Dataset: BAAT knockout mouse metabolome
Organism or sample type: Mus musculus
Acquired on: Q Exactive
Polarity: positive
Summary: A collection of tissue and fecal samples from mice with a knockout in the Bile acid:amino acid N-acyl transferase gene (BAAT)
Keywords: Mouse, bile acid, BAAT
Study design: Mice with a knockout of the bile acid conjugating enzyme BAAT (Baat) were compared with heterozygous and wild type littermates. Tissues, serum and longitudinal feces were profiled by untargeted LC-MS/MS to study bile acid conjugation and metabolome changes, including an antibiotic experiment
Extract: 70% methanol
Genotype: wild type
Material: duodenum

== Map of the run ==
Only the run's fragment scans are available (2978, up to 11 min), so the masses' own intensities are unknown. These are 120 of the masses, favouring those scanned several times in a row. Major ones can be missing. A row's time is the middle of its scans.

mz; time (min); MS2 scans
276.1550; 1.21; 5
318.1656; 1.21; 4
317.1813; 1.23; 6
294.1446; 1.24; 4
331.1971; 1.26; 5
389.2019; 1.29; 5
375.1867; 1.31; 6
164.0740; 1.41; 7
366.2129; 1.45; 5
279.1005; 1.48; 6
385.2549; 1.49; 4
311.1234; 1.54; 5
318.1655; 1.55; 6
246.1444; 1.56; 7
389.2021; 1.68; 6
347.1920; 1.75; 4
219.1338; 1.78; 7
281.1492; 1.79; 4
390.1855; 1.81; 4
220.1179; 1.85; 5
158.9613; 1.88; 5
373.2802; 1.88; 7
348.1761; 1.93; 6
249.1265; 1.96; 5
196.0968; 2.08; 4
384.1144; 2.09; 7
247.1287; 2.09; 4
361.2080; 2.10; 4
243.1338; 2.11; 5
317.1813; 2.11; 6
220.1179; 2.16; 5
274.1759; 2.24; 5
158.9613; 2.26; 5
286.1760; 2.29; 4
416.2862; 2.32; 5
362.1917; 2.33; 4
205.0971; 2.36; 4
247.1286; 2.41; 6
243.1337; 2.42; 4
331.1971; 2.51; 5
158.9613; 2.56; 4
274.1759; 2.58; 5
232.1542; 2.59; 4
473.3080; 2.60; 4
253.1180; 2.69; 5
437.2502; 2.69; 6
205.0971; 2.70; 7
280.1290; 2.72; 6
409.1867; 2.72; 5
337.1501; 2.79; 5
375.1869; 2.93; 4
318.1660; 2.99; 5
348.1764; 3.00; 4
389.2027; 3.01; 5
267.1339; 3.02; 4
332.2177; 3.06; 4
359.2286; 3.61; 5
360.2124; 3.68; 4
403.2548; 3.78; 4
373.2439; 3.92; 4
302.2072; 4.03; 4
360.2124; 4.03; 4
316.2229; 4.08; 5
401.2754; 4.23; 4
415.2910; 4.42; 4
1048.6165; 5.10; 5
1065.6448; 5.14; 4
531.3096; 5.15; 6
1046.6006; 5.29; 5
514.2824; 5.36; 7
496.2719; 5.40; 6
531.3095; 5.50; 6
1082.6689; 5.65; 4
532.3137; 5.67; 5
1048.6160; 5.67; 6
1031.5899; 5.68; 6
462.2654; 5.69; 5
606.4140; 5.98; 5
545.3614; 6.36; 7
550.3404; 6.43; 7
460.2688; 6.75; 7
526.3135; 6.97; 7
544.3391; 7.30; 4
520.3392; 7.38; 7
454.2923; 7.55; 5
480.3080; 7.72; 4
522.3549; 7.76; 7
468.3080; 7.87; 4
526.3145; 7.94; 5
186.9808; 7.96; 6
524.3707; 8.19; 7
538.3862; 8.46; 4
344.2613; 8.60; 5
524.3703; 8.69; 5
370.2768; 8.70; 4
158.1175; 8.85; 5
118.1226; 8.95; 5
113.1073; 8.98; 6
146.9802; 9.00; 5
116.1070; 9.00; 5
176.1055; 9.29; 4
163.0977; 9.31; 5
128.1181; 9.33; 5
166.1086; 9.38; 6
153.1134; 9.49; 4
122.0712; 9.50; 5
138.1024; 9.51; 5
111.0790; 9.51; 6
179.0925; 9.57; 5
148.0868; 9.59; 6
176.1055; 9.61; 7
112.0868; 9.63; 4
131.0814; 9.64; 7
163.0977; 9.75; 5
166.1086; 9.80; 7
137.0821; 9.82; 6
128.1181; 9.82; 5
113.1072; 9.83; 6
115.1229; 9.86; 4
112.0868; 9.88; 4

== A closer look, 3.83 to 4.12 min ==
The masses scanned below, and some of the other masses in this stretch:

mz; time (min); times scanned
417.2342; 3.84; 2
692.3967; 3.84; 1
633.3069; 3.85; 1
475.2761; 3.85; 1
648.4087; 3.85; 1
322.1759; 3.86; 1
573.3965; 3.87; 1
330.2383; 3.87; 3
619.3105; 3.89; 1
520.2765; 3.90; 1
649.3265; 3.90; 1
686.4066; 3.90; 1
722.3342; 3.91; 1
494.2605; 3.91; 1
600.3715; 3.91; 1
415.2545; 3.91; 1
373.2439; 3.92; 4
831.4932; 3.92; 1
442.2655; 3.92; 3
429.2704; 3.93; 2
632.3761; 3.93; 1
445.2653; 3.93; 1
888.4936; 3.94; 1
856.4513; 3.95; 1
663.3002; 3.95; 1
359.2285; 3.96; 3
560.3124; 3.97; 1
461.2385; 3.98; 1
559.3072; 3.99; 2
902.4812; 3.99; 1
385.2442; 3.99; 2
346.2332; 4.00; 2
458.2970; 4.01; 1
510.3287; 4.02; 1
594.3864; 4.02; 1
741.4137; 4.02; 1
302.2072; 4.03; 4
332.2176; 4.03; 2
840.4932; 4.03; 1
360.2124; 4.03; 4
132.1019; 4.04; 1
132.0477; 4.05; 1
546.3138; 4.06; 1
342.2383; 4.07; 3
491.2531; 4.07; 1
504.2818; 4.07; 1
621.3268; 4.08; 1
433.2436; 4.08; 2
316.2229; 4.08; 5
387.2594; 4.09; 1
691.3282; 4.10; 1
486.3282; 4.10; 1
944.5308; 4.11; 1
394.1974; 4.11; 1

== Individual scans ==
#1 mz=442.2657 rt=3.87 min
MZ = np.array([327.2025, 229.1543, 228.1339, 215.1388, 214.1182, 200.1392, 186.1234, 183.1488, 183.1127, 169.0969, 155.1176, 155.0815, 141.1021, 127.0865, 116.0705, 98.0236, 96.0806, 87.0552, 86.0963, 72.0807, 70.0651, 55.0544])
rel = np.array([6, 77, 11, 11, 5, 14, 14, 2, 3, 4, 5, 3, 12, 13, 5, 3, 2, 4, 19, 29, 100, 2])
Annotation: Ion C20H36N5O6+, likely [M+H]+ of C20H35N5O6; structure open. Confidence 0.99.
Structure candidates for C20H35N5O6 [M+H]+, most likely first:
- CCC(C)C(NC(=O)C1CCCN1C(=O)C(NC(=O)C(N)CC(N)=O)C(C)C)C(=O)O (in silico), p=10%
- CC(C)CC(NC(=O)C1CCCN1C(=O)C(NC(=O)C(N)CC(N)=O)C(C)C)C(=O)O (in silico), p=5%
- none of these, p=85%

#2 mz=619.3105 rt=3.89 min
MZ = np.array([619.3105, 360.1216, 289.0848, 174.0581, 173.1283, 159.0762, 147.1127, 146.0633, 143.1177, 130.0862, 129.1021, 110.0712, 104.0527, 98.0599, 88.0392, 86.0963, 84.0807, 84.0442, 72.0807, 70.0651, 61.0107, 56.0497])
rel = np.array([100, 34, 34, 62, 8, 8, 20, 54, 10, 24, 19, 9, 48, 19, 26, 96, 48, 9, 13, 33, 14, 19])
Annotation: Ion C26H47N6O9S+, likely [M+H]+ of C26H46N6O9S; structure open. Confidence 0.98. Likely class: Polypeptides.
Structure candidates for C26H46N6O9S [M+H]+, most likely first:
- CCC(C)C(NC(=O)C(C)NC(=O)C(CC(=O)O)NC(=O)C(CCSC)NC(C)=O)C(=O)NC(CCCCN)C(=O)O (in silico), p=15%
- none of these, p=85%

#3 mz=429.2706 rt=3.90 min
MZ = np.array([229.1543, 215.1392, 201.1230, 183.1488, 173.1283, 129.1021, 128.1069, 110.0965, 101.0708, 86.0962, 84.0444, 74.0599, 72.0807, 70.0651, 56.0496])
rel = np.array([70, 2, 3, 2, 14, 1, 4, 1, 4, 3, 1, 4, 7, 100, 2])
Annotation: Ion C20H37N4O6+, likely [M+H]+ of C20H36N4O6; structure open. Confidence 0.99.
Structure candidates for C20H36N4O6 [M+H]+, most likely first:
- CCC(C)C(NC(=O)C1CCCN1C(=O)C(NC(=O)C(N)C(C)O)C(C)C)C(=O)O (in silico), p=9%
- CC(C)CC(NC(=O)C1CCCN1C(=O)C(NC(=O)C(N)C(C)O)C(C)C)C(=O)O (in silico), p=3%
- none of these, p=88%

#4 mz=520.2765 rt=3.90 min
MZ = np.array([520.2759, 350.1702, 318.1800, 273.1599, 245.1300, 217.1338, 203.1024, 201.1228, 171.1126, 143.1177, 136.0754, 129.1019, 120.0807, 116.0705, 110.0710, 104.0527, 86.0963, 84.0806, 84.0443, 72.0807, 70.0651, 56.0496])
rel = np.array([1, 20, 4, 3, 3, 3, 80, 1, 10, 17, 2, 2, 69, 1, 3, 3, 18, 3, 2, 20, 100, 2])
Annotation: Ion C25H38N5O7+, likely [M+H]+ of C25H37N5O7; structure open. Confidence 1.00. Likely class: Polypeptides.
Structure candidates for C25H37N5O7 [M+H]+, most likely first:
- CC(N)C(=O)NC(C(=O)NC(Cc1ccccc1)C(=O)N1CCCC1C(=O)NC(CO)C(=O)O)C(C)C (in silico), p=14%
- none of these, p=86%

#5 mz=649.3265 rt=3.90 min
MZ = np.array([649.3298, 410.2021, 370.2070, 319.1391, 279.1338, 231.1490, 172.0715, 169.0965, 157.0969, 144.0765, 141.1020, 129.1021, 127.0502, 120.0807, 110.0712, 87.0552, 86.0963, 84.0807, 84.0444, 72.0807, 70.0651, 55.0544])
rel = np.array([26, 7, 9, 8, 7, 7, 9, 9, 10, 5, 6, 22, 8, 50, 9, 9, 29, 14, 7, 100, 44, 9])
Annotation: Ion C29H45N8O9+, likely [M+H]+ of C29H44N8O9; structure open. Confidence 0.82.

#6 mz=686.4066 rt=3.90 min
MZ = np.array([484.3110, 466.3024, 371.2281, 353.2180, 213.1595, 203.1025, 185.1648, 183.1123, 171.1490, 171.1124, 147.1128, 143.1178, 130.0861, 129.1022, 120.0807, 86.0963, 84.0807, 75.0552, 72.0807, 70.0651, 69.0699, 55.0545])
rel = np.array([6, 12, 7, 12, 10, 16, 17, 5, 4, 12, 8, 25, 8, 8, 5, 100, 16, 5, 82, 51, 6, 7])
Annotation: Small ions: 143.1178 C7H15N2O+, 86.0963 C5H12N+, 84.0807 C5H10N+, 72.0807 C4H10N+, 70.0651 C4H8N+.

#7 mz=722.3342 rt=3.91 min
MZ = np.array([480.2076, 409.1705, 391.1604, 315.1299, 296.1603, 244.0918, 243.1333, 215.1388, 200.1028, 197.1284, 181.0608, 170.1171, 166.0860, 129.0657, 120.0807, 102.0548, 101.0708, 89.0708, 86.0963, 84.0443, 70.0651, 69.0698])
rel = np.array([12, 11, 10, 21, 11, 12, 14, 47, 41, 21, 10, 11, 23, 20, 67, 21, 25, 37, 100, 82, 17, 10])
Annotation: Ion C32H48N7O12+, likely [M+H]+ of C32H47N7O12; structure open. A better scan would help confirm this. Confidence 0.77.

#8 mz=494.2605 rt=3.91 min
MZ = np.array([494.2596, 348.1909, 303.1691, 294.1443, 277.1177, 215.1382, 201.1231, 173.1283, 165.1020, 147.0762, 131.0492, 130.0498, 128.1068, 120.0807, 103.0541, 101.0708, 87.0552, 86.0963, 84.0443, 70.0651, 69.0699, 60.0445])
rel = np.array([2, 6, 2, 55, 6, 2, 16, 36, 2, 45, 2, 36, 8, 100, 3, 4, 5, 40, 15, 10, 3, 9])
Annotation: Ion C23H36N5O7+, likely [M+H]+ of C23H35N5O7; structure open. Confidence 0.98. Likely class: Polypeptides.
Structure candidates for C23H35N5O7 [M+H]+, most likely first:
- CCC(C)C(NC(=O)C(N)CO)C(=O)NC(Cc1ccccc1)C(=O)NC(CCC(N)=O)C(=O)O (in silico), p=8%
- CC(C)CC(NC(=O)C(N)CO)C(=O)NC(Cc1ccccc1)C(=O)NC(CCC(N)=O)C(=O)O (in silico), p=5%
- none of these, p=87%

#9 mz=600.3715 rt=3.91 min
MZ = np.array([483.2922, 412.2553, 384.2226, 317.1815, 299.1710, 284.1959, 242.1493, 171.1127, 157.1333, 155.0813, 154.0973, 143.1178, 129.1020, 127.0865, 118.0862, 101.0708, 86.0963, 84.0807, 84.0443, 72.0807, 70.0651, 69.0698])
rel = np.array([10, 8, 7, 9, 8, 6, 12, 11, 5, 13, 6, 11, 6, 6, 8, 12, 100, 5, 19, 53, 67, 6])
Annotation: Ion C27H50N7O8+, likely [M+H]+ of C27H49N7O8; structure open. Confidence 0.73.

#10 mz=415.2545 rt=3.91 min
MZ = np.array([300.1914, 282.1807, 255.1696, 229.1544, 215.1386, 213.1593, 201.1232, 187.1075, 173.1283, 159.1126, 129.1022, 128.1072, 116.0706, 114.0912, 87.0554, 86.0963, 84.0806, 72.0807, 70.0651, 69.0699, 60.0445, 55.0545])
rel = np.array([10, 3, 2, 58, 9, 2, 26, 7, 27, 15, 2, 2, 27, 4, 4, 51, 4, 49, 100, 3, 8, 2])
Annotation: [M+H]+ of C19H34N4O6; a weak lead is CCC(C)C(NC(=O)C1CCCN1C(=O)C(NC(=O)C(N)CO)C(C)C)C(=O)O or something close to it. Confidence 0.52.
Structure candidates for C19H34N4O6 [M+H]+, most likely first:
- CCC(C)C(NC(=O)C1CCCN1C(=O)C(NC(=O)C(N)CO)C(C)C)C(=O)O, p=18%
- CCC(C)C(NC(=O)C1CCCN1C(=O)C(CO)NC(=O)C(N)C(C)C)C(=O)O (in silico), p=4%
- none of these, p=78%

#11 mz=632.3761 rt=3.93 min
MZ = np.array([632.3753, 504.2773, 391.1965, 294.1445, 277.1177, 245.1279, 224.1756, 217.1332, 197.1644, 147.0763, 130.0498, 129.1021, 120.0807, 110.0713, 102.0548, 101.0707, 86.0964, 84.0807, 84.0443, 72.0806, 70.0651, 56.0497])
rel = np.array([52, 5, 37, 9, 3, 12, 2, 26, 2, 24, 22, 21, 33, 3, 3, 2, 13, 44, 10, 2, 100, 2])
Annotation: Ion C31H50N7O7+, likely [M+H]+ of C31H49N7O7; structure open. Confidence 0.91. Likely class: Polypeptides.

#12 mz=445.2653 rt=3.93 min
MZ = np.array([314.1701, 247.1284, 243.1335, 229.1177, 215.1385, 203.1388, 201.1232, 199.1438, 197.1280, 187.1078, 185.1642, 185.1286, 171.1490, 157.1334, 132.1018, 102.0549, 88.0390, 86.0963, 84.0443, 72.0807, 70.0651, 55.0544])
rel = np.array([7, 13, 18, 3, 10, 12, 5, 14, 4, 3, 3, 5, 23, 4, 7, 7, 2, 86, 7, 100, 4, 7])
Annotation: Ion C20H37N4O7+, likely [M+H]+ of C20H36N4O7; structure open. Confidence 0.90.
Structure candidates for C20H36N4O7 [M+H]+, most likely first:
- CCC(C)C(NC(=O)C(C)NC(=O)C(CCC(=O)O)NC(=O)C(N)CC(C)C)C(=O)O (in silico), p=10%
- none of these, p=90%

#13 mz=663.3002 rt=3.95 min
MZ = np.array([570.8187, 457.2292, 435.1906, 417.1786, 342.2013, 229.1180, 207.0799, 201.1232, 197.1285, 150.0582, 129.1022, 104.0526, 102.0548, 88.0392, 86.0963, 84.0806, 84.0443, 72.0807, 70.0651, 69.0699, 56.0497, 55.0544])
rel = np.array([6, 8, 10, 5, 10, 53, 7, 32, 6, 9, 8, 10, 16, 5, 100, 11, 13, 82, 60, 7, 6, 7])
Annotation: Small ions: 102.0548 C4H8NO2+, 86.0963 C5H12N+, 84.0443 C4H6NO+, 72.0807 C4H10N+, 70.0651 C4H8N+. Ranked ion formulas (unconfirmed): C27H47N6O11S+, score 0.13.

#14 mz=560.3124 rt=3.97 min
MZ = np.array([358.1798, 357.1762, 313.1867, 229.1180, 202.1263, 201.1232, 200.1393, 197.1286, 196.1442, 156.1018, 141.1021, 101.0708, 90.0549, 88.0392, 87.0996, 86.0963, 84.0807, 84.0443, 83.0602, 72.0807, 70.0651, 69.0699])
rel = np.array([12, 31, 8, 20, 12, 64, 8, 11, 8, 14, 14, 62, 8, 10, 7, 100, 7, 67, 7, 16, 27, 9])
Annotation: Tentative composition C24H43N6O9+. The selected precursor is its M+1 isotope peak. Confidence 0.71.

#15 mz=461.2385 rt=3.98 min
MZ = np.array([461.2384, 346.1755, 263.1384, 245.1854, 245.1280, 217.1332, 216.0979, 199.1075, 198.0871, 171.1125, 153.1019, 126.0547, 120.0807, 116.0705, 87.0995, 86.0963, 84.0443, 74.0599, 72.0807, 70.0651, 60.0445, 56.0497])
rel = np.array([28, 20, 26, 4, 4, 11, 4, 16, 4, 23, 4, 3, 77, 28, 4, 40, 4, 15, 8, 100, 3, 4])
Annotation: Ion C23H33N4O6+, likely [M+H]+ of C23H32N4O6; structure open. Confidence 0.99.
Structure candidates for C23H32N4O6 [M+H]+, most likely first:
- CC(O)C(N)C(=O)N1CCCC1C(=O)NC(Cc1ccccc1)C(=O)N1CCCC1C(=O)O (in silico), p=17%
- none of these, p=83%

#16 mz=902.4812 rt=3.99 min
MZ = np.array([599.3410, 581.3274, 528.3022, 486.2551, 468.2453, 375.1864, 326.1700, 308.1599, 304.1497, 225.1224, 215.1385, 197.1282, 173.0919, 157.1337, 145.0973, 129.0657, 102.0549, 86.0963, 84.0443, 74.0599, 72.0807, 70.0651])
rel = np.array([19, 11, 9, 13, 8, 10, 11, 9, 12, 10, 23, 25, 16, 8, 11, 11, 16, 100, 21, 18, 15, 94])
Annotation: Tentative composition C39H68N9O15+. Confidence 0.66.

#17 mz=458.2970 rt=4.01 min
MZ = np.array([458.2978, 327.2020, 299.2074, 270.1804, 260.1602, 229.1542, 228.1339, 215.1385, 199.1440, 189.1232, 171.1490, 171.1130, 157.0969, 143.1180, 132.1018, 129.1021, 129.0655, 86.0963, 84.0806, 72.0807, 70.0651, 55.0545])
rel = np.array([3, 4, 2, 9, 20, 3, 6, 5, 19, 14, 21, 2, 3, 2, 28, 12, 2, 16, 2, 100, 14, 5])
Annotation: Ion C21H40N5O6+, likely [M+H]+ of C21H39N5O6; structure open. Confidence 0.99.
Structure candidates for C21H39N5O6 [M+H]+, most likely first:
- CC(C)CC(NC(=O)CNC(=O)C(C)NC(=O)C(NC(=O)C(N)C(C)C)C(C)C)C(=O)O (in silico), p=11%
- none of these, p=89%

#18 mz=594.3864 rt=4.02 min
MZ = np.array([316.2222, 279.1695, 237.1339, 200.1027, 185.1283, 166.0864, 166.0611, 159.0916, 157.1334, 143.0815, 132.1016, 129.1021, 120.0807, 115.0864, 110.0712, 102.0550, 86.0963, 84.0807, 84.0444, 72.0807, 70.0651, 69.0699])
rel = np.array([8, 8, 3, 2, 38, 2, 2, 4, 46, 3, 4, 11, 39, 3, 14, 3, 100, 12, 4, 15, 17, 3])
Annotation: Small ions: 157.1334 C8H17N2O+, 120.0807 C8H10N+, 86.0963 C5H12N+, 72.0807 C4H10N+, 70.0651 C4H8N+. Ranked ion formulas (unconfirmed): C30H52N5O7+, score 0.36.

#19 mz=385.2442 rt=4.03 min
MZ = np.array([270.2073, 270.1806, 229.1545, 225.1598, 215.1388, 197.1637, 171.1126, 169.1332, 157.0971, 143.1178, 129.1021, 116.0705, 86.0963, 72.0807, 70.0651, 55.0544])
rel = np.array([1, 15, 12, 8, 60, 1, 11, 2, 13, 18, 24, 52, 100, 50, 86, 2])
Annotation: Ion C18H33N4O5+, likely [M+H]+ of C18H32N4O5; structure open. Confidence 1.00.

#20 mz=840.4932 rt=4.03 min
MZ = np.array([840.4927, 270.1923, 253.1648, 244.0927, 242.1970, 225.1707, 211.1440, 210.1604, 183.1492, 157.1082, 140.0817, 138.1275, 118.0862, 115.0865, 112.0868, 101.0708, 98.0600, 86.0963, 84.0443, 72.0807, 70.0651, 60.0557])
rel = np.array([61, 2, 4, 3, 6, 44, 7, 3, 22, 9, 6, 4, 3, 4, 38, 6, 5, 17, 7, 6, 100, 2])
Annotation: Small ions: 157.1082 C6H13N4O+, 112.0868 C5H10N3+, 86.0963 C5H12N+, 84.0443 C4H6NO+, 70.0651 C4H8N+.

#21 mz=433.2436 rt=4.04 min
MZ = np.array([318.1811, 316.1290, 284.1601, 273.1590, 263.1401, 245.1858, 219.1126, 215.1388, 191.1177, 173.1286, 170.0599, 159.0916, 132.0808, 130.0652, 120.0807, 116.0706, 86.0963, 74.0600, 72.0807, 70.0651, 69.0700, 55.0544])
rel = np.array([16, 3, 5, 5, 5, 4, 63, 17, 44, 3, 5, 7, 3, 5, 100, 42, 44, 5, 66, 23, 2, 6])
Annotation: Ion C22H33N4O5+, likely [M+H]+ of C22H32N4O5; structure open. Confidence 1.00.
Structure candidates for C22H32N4O5 [M+H]+, most likely first:
- CC(NC(=O)C(N)Cc1ccccc1)C(=O)NC(C(=O)N1CCCC1C(=O)O)C(C)C (in silico), p=14%
- CC(N)C(=O)NC(Cc1ccccc1)C(=O)NC(C(=O)N1CCCC1C(=O)O)C(C)C (in silico), p=3%
- none of these, p=83%

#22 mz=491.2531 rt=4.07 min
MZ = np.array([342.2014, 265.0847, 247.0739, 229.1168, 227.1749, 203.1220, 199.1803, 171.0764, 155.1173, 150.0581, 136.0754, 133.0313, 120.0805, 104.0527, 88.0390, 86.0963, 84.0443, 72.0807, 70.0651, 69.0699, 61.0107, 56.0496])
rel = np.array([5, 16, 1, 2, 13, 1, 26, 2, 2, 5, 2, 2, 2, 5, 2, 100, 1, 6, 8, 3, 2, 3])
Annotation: Ion C21H39N4O7S+, likely [M+H]+ of C21H38N4O7S; structure open. Confidence 1.00. Likely class: Polypeptides.

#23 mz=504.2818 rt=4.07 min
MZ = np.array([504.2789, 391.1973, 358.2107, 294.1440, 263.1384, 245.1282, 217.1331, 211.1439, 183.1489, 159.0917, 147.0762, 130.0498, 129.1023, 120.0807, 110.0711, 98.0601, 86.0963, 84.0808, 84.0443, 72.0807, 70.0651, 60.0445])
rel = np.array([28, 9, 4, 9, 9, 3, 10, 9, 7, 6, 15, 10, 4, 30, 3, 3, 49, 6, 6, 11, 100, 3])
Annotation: Ion C25H38N5O6+, likely [M+H]+ of C25H37N5O6; structure open. Confidence 0.98. Likely class: Polypeptides.
Structure candidates for C25H37N5O6 [M+H]+, most likely first:
- CC(C)CC(N)C(=O)N1CCCC1C(=O)NC(Cc1ccccc1)C(=O)NC(CCC(N)=O)C(=O)O (in silico), p=17%
- CCC(C)C(N)C(=O)N1CCCC1C(=O)NC(Cc1ccccc1)C(=O)NC(CCC(N)=O)C(=O)O (in silico), p=4%
- none of these, p=79%

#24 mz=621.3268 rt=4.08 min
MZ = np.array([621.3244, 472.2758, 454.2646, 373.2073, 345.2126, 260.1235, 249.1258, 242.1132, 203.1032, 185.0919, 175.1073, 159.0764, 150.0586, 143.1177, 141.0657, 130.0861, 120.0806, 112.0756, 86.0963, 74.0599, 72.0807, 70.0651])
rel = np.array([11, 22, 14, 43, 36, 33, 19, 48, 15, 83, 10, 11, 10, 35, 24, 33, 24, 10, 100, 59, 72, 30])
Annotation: Ion C26H49N6O9S+, likely [M+H]+ of C26H48N6O9S; structure open. Confidence 0.95.

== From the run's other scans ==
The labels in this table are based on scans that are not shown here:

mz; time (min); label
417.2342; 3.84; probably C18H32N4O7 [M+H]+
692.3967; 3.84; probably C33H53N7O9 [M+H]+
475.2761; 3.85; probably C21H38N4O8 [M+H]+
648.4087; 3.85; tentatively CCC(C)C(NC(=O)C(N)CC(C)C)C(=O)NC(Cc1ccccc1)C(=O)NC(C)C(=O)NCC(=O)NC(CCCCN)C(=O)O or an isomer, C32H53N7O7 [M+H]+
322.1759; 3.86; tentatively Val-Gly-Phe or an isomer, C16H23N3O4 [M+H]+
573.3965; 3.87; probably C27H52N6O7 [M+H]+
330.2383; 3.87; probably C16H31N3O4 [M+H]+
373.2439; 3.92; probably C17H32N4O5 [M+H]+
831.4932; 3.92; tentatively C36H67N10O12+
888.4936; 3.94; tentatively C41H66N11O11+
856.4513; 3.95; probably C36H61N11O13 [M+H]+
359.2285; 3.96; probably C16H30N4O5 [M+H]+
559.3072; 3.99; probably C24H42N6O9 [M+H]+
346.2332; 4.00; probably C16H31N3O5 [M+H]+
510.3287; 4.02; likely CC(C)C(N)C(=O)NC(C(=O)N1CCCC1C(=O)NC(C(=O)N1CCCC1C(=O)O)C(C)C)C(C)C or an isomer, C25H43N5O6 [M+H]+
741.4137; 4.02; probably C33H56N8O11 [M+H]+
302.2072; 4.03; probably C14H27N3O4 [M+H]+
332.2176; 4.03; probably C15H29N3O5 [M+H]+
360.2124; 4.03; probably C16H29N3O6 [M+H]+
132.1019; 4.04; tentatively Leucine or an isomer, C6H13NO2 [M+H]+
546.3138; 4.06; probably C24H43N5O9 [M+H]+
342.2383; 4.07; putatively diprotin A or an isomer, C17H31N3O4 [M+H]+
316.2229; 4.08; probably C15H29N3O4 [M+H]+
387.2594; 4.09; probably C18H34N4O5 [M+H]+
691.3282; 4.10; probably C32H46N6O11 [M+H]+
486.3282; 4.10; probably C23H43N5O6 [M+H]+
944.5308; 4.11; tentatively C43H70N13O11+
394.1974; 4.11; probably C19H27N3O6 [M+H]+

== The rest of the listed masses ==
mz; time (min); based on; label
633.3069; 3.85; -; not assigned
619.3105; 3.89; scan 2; probably C26H46N6O9S [M+H]+
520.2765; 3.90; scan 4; probably C25H37N5O7 [M+H]+
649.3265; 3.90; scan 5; probably C29H44N8O9 [M+H]+
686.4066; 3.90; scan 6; not assigned
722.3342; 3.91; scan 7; probably C32H47N7O12 [M+H]+
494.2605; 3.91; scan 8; probably C23H35N5O7 [M+H]+
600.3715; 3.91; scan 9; probably C27H49N7O8 [M+H]+
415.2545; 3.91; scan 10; tentatively CCC(C)C(NC(=O)C1CCCN1C(=O)C(NC(=O)C(N)CO)C(C)C)C(=O)O or an isomer, C19H34N4O6 [M+H]+
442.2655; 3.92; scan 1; probably C20H35N5O6 [M+H]+
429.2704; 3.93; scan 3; probably C20H36N4O6 [M+H]+
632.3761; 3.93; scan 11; probably C31H49N7O7 [M+H]+
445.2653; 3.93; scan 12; probably C20H36N4O7 [M+H]+
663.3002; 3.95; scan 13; not assigned
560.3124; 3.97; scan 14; perhaps an isotope peak of C24H43N6O9+
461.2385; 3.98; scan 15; probably C23H32N4O6 [M+H]+
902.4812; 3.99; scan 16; tentatively C39H68N9O15+
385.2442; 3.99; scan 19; probably C18H32N4O5 [M+H]+
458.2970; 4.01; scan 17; probably C21H39N5O6 [M+H]+
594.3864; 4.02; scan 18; not assigned
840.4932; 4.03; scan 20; not assigned
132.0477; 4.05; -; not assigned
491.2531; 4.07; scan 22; probably C21H38N4O7S [M+H]+
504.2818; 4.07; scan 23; probably C25H37N5O6 [M+H]+
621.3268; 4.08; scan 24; probably C26H48N6O9S [M+H]+
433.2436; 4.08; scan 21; probably C22H32N4O5 [M+H]+